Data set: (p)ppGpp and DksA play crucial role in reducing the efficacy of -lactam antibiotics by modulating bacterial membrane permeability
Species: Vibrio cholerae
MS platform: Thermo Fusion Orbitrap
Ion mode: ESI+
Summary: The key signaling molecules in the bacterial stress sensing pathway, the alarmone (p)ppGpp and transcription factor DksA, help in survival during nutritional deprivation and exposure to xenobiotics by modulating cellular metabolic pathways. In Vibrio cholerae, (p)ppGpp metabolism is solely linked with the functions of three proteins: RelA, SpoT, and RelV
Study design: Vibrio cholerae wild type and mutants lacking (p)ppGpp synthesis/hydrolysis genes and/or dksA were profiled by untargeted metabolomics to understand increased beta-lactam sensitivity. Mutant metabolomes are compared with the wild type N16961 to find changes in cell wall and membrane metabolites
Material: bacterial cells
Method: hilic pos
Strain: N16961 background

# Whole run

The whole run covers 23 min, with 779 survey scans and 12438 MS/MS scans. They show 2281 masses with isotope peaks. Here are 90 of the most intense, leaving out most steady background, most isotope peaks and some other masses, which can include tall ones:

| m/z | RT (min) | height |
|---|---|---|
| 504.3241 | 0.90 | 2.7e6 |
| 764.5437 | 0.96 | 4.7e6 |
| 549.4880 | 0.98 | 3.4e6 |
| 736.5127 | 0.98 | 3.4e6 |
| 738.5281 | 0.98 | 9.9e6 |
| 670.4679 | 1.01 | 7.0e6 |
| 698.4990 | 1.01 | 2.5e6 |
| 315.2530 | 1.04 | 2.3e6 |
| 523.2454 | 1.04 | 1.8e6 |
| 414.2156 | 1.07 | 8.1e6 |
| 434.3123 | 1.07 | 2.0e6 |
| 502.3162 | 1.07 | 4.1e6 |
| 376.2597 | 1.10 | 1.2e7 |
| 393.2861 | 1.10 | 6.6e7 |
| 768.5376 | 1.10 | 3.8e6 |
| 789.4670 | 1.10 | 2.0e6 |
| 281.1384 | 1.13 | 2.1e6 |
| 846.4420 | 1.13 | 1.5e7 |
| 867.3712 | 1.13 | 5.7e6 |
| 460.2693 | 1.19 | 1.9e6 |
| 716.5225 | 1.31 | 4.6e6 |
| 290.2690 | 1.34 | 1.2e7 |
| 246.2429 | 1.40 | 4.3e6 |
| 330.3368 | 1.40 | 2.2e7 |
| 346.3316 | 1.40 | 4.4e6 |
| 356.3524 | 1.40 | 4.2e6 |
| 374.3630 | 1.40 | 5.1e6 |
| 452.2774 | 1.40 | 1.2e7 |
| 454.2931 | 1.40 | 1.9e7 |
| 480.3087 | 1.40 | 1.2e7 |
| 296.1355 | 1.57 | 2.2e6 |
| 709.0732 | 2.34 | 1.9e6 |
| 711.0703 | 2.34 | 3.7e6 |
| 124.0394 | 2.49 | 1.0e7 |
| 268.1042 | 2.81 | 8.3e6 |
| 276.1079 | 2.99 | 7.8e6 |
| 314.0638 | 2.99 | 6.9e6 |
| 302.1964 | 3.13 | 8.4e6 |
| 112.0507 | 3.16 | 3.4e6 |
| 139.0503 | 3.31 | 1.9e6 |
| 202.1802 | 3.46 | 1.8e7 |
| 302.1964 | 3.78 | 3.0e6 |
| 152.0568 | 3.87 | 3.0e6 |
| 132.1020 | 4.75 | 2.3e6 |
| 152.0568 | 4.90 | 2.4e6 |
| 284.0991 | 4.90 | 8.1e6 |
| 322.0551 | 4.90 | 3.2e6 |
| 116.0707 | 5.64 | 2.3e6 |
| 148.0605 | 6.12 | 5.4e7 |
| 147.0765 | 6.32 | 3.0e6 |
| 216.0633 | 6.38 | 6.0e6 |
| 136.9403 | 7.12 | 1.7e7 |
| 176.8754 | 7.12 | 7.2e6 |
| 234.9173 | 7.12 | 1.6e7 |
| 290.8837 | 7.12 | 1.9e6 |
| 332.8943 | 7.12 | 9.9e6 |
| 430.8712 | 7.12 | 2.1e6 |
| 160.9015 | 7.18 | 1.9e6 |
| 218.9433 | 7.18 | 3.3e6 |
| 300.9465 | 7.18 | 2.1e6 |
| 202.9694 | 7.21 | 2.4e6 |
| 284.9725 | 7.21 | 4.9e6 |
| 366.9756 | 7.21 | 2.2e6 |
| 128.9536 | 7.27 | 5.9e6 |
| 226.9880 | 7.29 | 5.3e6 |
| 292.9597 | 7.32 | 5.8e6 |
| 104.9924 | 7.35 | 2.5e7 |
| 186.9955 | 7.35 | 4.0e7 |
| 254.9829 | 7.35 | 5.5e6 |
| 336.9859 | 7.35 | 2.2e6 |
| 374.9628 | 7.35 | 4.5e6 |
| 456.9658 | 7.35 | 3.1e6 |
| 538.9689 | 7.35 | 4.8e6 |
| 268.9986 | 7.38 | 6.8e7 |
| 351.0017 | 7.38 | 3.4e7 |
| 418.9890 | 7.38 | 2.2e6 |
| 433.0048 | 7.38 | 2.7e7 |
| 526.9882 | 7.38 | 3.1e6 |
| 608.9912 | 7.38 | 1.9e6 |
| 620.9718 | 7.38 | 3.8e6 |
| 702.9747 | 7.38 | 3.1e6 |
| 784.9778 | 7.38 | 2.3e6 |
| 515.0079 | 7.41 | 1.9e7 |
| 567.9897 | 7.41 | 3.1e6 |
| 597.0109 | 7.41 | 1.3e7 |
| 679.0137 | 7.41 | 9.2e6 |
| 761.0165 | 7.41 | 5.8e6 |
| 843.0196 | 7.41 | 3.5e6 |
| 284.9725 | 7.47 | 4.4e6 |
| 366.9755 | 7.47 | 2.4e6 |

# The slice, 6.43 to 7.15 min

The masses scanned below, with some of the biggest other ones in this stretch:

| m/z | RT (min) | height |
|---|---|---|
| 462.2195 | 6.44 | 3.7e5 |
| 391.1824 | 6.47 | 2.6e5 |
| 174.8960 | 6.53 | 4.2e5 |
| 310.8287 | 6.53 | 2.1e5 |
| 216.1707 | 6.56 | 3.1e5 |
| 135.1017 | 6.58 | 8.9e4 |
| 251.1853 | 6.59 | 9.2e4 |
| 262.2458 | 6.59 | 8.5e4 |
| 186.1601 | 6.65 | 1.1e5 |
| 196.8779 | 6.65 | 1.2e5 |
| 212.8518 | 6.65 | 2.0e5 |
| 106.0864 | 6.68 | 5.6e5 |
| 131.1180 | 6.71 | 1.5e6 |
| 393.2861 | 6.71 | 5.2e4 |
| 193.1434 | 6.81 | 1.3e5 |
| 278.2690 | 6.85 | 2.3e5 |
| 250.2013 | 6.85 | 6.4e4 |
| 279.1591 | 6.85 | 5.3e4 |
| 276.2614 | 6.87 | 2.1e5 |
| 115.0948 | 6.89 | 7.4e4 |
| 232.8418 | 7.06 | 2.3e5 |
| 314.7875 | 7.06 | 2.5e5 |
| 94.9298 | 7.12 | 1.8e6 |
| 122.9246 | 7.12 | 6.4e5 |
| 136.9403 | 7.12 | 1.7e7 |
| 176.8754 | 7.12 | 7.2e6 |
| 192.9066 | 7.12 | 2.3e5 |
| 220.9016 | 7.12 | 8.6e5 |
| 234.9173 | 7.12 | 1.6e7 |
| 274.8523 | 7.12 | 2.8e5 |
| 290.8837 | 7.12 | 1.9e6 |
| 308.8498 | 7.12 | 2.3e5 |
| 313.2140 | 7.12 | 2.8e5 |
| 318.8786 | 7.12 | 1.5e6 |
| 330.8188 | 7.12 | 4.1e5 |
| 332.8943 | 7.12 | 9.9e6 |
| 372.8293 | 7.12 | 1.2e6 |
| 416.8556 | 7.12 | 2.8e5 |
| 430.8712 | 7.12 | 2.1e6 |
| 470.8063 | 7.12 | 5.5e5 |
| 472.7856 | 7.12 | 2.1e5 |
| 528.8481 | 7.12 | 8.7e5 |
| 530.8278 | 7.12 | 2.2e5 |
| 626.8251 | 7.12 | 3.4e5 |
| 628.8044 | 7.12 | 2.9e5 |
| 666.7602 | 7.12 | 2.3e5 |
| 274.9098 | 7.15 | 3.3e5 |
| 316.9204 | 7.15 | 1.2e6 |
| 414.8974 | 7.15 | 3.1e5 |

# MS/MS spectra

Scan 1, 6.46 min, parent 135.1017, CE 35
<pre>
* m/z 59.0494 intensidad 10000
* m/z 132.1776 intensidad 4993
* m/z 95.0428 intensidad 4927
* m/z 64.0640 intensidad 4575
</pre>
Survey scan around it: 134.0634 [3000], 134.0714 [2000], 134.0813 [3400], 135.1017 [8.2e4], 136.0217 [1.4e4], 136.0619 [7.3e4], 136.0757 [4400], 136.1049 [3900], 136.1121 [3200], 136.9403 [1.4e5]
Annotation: Likely formula C6H14O3 ([M+H]+, ion C6H15O3+). Some main peaks are unassigned, so the spectrum may be mixed.

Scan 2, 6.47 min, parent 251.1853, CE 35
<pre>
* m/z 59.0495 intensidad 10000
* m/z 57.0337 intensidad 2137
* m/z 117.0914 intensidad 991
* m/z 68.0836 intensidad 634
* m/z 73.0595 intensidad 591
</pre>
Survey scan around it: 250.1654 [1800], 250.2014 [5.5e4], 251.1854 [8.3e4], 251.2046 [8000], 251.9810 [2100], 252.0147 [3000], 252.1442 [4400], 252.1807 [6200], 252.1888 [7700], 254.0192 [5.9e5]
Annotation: Tentatively Tetrapropylene glycol, CC(O)COC(C)COC(C)COC(C)CO (C12H26O5, [M+H]+). Confidence 0.52.
Ranked candidates for C12H26O5 [M+H]+: Tetrapropylene glycol, CC(O)COC(C)COC(C)COC(C)CO, p=0.52; CC(O)COC(C)COCC(C)OCC(C)O, p=0.06; 1-[2-[2-(2-hydroxypropoxy)propoxy]propoxy]propan-2-ol, CC(O)COCC(C)OCC(C)OCC(C)O, p=0.05; CC(O)COCC(C)OC(C)COCC(C)O, p=0.05; 3-[3-[3-(3-hydroxypropoxy)propoxy]propoxy]propan-1-ol, OCCCOCCCOCCCOCCCO, p=0.05; not listed, p=0.27
Assigned peaks: 117.0914 C6H13O2+; 59.0495 C3H7O+; 57.0337 C3H5O+

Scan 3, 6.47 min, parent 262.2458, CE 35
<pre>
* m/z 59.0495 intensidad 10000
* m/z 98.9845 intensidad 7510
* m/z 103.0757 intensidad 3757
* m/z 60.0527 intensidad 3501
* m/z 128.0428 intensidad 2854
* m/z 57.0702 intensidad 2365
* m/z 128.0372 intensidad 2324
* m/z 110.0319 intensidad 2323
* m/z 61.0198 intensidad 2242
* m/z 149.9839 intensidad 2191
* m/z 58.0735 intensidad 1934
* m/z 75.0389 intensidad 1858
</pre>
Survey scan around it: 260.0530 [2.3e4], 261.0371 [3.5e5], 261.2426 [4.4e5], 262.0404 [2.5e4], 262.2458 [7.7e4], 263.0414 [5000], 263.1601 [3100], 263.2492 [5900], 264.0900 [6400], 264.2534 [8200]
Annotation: Ion formula C15H33O3+; adduct and structure open. The selected precursor is its M+1 isotope peak.

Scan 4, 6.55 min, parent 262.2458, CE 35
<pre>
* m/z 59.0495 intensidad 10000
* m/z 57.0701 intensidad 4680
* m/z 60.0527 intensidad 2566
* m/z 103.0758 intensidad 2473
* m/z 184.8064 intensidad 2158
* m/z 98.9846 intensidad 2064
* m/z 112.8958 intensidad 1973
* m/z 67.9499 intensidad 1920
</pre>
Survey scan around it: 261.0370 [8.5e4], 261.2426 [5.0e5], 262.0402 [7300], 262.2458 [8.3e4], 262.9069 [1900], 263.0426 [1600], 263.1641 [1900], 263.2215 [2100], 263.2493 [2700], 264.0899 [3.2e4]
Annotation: [M+H]+ of C15H32O3; a weak lead is 1-[2-(2-methoxyethoxy)ethoxy]decane, CCCCCCCCCCOCCOCCOC or something close to it. The selected precursor is its M+1 isotope peak. Confidence 0.57.

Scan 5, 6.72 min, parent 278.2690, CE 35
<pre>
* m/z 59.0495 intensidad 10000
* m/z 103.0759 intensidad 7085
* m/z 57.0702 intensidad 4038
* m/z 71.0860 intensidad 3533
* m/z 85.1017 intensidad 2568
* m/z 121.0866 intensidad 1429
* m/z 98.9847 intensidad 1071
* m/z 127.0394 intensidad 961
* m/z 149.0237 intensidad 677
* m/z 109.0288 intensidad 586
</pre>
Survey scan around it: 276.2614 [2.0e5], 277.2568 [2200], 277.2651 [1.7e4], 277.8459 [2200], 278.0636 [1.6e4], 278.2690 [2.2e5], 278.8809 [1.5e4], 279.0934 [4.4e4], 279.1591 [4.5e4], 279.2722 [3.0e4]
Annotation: [M+NH4]+ of C15H32O3; a weak lead is 1-[2-(2-methoxyethoxy)ethoxy]decane, CCCCCCCCCCOCCOCCOC or something close to it. Confidence 0.52. Class: Organooxygen compounds.
Assigned peaks: 121.0866 C5H13O3+; 103.0759 C5H11O2+; 85.1017 C6H13+; 71.0860 C5H11+; 59.0495 C3H7O+; 57.0702 C4H9+

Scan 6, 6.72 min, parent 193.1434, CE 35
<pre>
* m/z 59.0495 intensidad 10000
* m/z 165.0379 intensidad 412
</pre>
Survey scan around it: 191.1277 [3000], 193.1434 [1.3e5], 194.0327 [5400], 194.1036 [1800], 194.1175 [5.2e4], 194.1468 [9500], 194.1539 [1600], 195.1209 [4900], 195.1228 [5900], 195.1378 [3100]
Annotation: Likely formula C9H20O4 ([M+H]+, ion C9H21O4+). Confidence 0.72.
Ranked candidates for C9H20O4 [M+H]+: 3-[3-(3-hydroxypropoxy)propoxy]propan-1-ol, OCCCOCCCOCCCO, p=0.14; CC(CO)OCCCOCCCO (in silico), p=0.07; CCOCCC(OCC)OCCO (in silico), p=0.04; not listed, p=0.75
Assigned peaks: 59.0495 C3H7O+

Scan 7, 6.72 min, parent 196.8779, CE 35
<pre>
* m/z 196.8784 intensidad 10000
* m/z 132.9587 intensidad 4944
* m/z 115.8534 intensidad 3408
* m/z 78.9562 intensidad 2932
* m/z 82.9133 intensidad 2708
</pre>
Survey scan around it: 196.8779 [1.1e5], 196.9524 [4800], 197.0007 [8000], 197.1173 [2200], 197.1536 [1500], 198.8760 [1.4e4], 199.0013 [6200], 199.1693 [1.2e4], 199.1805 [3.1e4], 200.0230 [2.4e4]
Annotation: Reads as inorganic or metal-containing ion. Confidence 0.65.

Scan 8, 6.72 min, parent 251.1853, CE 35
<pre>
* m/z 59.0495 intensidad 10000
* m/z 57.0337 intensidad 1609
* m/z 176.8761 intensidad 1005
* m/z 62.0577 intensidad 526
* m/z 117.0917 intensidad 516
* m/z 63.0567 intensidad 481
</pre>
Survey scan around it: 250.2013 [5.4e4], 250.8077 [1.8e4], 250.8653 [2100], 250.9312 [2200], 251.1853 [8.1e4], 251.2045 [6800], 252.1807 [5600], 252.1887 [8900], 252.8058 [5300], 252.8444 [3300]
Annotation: Tentatively Tetrapropylene glycol, CC(O)COC(C)COC(C)COC(C)CO (C12H26O5, [M+H]+). Confidence 0.53. Class: Organooxygen compounds.
Ranked candidates for C12H26O5 [M+H]+: Tetrapropylene glycol, CC(O)COC(C)COC(C)COC(C)CO, p=0.53; CC(O)COC(C)COCC(C)OCC(C)O, p=0.06; 1-[2-[2-(2-hydroxypropoxy)propoxy]propoxy]propan-2-ol, CC(O)COCC(C)OCC(C)OCC(C)O, p=0.05; CC(O)COCC(C)OC(C)COCC(C)O, p=0.05; 3-[3-[3-(3-hydroxypropoxy)propoxy]propoxy]propan-1-ol, OCCCOCCCOCCCOCCCO, p=0.05; not listed, p=0.26
Assigned peaks: 117.0917 C6H13O2+; 59.0495 C3H7O+; 57.0337 C3H5O+

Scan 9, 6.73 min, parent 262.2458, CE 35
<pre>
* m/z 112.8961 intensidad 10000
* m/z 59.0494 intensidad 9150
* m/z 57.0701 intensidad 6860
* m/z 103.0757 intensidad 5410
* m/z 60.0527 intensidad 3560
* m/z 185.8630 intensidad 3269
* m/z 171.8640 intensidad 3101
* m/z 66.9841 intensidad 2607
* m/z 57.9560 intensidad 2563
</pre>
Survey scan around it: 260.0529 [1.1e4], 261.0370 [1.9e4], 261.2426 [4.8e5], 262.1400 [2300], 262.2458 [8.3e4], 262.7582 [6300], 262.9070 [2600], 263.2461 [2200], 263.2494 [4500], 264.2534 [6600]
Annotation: Ion formula C15H33O3+; adduct and structure open. The selected precursor is its M+1 isotope peak.

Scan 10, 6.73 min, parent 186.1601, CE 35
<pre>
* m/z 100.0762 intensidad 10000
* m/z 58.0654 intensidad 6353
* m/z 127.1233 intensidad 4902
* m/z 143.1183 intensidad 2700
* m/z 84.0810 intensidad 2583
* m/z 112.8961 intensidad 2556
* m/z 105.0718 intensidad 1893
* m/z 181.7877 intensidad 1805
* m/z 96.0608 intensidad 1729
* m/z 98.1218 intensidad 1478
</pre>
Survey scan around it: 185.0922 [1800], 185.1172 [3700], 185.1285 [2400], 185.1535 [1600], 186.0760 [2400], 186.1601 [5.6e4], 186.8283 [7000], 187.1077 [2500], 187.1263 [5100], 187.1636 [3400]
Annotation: Likely formula C9H19N3O ([M+H]+, ion C9H20N3O+). Confidence 0.73.
Assigned peaks: 143.1183 C7H15N2O+ (loss of C2H5N); 127.1233 C7H15N2+ (loss of C2H5NO); 100.0762 C5H10NO+ (loss of C4H10N2); 84.0810 C5H10N+; 58.0654 C3H8N+

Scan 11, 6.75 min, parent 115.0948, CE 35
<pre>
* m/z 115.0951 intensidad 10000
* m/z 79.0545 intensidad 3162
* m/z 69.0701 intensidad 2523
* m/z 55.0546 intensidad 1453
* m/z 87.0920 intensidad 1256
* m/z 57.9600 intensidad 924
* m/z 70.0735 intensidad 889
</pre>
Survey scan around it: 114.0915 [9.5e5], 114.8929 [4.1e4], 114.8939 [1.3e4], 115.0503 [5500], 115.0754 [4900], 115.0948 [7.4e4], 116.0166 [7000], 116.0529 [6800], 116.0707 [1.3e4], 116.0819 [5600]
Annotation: Ion formula C6H12NO+; adduct and structure open. The selected precursor is its M+1 isotope peak. Confidence 0.98. The spectrum may be mixed.

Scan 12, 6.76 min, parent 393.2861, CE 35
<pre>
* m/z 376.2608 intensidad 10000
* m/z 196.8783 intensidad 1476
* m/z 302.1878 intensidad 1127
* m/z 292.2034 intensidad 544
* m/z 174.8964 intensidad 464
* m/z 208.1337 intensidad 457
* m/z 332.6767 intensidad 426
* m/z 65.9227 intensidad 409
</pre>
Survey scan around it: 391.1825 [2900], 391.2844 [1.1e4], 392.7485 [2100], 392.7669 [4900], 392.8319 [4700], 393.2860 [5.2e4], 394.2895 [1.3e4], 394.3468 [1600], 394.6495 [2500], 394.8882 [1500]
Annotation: [M+NH4]+ of C21H33N3O3; a weak lead is CC(C)(C)C(=O)Nc1cc(NC(=O)C(C)(C)C)cc(NC(=O)C(C)(C)C)c1 or something close to it. Confidence 0.50. Class: Benzene and substituted derivatives.
Ranked candidates for C21H33N3O3 [M+NH4]+: CC(C)(C)C(=O)Nc1cc(NC(=O)C(C)(C)C)cc(NC(=O)C(C)(C)C)c1, p=0.36; not listed, p=0.64
Assigned peaks: 376.2608 C21H34N3O3+ (loss of NH3); 302.1878 C19H26O3+•; 292.2034 C16H26N3O2+; 208.1337 C12H18NO2+

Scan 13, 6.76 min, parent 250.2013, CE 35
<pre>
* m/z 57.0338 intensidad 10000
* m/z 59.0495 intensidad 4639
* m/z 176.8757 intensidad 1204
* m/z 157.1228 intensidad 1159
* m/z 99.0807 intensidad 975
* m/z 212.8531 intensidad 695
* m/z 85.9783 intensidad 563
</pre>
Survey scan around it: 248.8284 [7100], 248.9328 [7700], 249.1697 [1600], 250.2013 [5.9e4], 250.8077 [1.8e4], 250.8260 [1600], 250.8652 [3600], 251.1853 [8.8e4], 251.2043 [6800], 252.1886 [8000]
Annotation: Ion formula probably C12H28NO4+. Confidence 0.67.
Ranked candidates for C12H24O4 [M+NH4]+: C=CCOCC(C)OCC(C)OCC(C)O, p=0.31; 2-[2-(2-prop-2-enoxypropoxy)propoxy]propan-1-ol, C=CCOC(C)COC(C)COC(C)CO, p=0.05; not listed, p=0.64
Assigned peaks: 157.1228 C9H17O2+; 99.0807 C6H11O+; 59.0495 C3H7O+; 57.0338 C3H5O+

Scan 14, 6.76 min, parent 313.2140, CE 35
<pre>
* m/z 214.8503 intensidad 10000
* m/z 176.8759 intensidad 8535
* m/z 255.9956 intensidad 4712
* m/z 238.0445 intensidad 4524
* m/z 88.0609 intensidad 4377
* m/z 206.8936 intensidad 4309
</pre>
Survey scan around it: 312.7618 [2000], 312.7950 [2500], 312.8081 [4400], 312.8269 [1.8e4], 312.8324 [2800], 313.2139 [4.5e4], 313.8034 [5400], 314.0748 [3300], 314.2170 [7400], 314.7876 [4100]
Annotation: Ion formula C16H34KO3+; adduct and structure open. This ion alone may not settle the call. Some main peaks are unassigned, so the spectrum may be mixed.

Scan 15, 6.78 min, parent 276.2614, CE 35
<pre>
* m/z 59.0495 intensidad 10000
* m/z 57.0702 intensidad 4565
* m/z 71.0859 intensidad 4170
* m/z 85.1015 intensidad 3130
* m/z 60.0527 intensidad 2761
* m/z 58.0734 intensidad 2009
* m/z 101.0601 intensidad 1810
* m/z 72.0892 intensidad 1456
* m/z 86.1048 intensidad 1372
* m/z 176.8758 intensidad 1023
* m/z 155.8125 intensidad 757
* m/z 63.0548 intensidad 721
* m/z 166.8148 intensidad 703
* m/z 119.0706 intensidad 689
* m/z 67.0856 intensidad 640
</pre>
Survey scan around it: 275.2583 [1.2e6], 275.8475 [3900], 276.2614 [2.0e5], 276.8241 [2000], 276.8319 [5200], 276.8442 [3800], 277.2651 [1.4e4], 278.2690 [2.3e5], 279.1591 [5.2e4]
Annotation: Likely formula C16H34O3 ([M+H]+, ion C16H35O3+). The selected precursor is its M+1 isotope peak. Confidence 0.90.

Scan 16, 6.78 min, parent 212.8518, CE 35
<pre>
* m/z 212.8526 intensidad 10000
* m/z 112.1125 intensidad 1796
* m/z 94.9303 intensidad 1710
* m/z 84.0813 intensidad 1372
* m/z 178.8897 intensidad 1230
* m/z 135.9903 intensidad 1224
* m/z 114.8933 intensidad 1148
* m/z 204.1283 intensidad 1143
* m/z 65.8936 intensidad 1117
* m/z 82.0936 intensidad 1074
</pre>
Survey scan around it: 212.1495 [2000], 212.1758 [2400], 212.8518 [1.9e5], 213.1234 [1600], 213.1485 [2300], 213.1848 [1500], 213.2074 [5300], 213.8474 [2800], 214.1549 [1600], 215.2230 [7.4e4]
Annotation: Reads as inorganic or metal-containing ion. This scan alone may not settle the call. Confidence 0.78.

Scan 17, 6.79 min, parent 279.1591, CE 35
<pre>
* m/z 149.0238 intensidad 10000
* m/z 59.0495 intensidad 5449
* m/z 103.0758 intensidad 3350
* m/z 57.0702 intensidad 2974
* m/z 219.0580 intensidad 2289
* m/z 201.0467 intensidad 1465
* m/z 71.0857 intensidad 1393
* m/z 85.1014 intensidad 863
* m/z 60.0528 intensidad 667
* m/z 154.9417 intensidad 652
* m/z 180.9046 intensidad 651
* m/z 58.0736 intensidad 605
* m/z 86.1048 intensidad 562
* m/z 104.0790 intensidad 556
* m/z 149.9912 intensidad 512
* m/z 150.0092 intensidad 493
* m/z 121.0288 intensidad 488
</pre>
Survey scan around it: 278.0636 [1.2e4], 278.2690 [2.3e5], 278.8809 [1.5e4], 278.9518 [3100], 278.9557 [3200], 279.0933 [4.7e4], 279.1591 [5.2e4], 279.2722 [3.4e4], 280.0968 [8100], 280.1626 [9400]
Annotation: Likely formula C16H22O4 ([M+H]+, ion C16H23O4+). Confidence 0.73. The spectrum may be mixed.
Ranked candidates for C16H22O4 [M+H]+: Octyl hydrogen phthalate, CCCCCCCCOC(=O)c1ccccc1C(=O)O, p=0.10; Dibutyl phthalate, CCCCOC(=O)c1ccccc1C(=O)OCCCC, p=0.06; Diisobutyl phthalate, CC(C)COC(=O)c1ccccc1C(=O)OCC(C)C, p=0.05; not listed, p=0.79
Assigned peaks: 149.0238 C8H5O3+; 121.0288 C7H5O2+; 103.0758 C5H11O2+; 85.1014 C6H13+; 71.0857 C5H11+; 59.0495 C3H7O+; 57.0702 C4H9+

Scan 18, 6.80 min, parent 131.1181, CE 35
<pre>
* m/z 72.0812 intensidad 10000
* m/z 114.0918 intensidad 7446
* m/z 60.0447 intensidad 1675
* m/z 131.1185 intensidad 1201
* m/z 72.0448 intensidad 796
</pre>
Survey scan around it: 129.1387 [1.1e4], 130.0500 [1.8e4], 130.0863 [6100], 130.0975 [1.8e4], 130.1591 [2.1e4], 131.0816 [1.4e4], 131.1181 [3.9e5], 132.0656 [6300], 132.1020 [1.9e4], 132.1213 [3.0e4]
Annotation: [M+H]+ of C6H14N2O, probably N-acetylputrescine, CC(=O)NCCCCN. Confidence 0.83. Class: Carboximidic acids and derivatives.
Ranked candidates for C6H14N2O [M+H]+: N-acetylputrescine, CC(=O)NCCCCN, p=0.83; not listed, p=0.17
Assigned peaks: 131.1185 precursor; 114.0918 C6H12NO+ (loss of NH3); 72.0812 C4H10N+ (piece *CCCCN); 72.0448 C3H6NO+ (loss of C3H9N); 60.0447 C2H6NO+ (loss of C4H9N)

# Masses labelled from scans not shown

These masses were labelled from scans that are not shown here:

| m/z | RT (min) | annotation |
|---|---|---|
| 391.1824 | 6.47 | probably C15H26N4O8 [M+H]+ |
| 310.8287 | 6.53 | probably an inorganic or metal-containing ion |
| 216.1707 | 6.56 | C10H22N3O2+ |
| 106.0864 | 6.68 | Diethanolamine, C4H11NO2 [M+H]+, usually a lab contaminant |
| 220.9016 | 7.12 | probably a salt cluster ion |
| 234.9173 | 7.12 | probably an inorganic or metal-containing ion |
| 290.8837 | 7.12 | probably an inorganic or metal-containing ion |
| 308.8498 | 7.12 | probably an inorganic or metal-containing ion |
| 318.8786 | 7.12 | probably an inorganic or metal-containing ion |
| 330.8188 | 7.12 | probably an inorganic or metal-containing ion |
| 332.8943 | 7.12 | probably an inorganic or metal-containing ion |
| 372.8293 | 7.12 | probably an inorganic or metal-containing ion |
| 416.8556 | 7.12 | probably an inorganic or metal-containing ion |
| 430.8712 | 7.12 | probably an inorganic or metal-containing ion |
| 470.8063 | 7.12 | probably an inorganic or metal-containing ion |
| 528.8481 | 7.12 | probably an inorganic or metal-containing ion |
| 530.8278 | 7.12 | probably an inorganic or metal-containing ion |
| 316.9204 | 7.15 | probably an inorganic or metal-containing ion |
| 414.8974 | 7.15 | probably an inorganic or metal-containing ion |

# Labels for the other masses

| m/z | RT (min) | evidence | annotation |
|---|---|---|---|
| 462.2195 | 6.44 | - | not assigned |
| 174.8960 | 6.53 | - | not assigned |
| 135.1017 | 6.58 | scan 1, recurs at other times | probably C6H14O3 [M+H]+ (the spectrum may be mixed) (perhaps background, or a peak's tail) |
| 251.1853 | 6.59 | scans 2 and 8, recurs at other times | tentatively Tetrapropylene glycol, C12H26O5 [M+H]+, usually a lab contaminant (perhaps background, or a peak's tail) |
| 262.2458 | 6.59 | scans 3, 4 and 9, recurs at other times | perhaps an isotope peak of C15H33O3+ (perhaps background, or a peak's tail) |
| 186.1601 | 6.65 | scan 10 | probably C9H19N3O [M+H]+ |
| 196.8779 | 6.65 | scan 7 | probably an inorganic or metal-containing ion |
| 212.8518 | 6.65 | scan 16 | probably an inorganic or metal-containing ion |
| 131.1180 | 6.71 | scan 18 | likely N-acetylputrescine, C6H14N2O [M+H]+ |
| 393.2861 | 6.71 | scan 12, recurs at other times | tentatively CC(C)(C)C(=O)Nc1cc(NC(=O)C(C)(C)C)cc(NC(=O)C(C)(C)C)c1 or an isomer, C21H33N3O3 [M+NH4]+, usually a lab contaminant (perhaps background, or a peak's tail) |
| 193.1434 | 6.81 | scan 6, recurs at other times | probably C9H20O4 [M+H]+ (perhaps background, or a peak's tail) |
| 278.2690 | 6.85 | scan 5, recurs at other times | tentatively 1-[2-(2-methoxyethoxy)ethoxy]decane or an isomer, C15H32O3 [M+NH4]+, usually a lab contaminant (perhaps background, or a peak's tail) |
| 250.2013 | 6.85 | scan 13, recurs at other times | tentatively C12H28NO4+ (perhaps background, or a peak's tail) |
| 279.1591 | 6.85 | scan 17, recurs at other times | probably C16H22O4 [M+H]+ (the spectrum may be mixed) (perhaps background, or a peak's tail) |
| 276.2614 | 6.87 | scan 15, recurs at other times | perhaps an isotope peak of C16H35O3+ (perhaps background, or a peak's tail) |
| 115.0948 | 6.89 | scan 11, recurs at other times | perhaps an isotope peak of C6H12NO+ (perhaps background, or a peak's tail) |
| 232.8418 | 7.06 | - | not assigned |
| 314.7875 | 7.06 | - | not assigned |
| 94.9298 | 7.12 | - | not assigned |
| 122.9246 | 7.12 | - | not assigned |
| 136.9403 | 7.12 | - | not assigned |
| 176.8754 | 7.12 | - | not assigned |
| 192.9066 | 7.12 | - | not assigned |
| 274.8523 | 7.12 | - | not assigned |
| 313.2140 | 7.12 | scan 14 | probably C16H34KO3+ (the spectrum may be mixed) |
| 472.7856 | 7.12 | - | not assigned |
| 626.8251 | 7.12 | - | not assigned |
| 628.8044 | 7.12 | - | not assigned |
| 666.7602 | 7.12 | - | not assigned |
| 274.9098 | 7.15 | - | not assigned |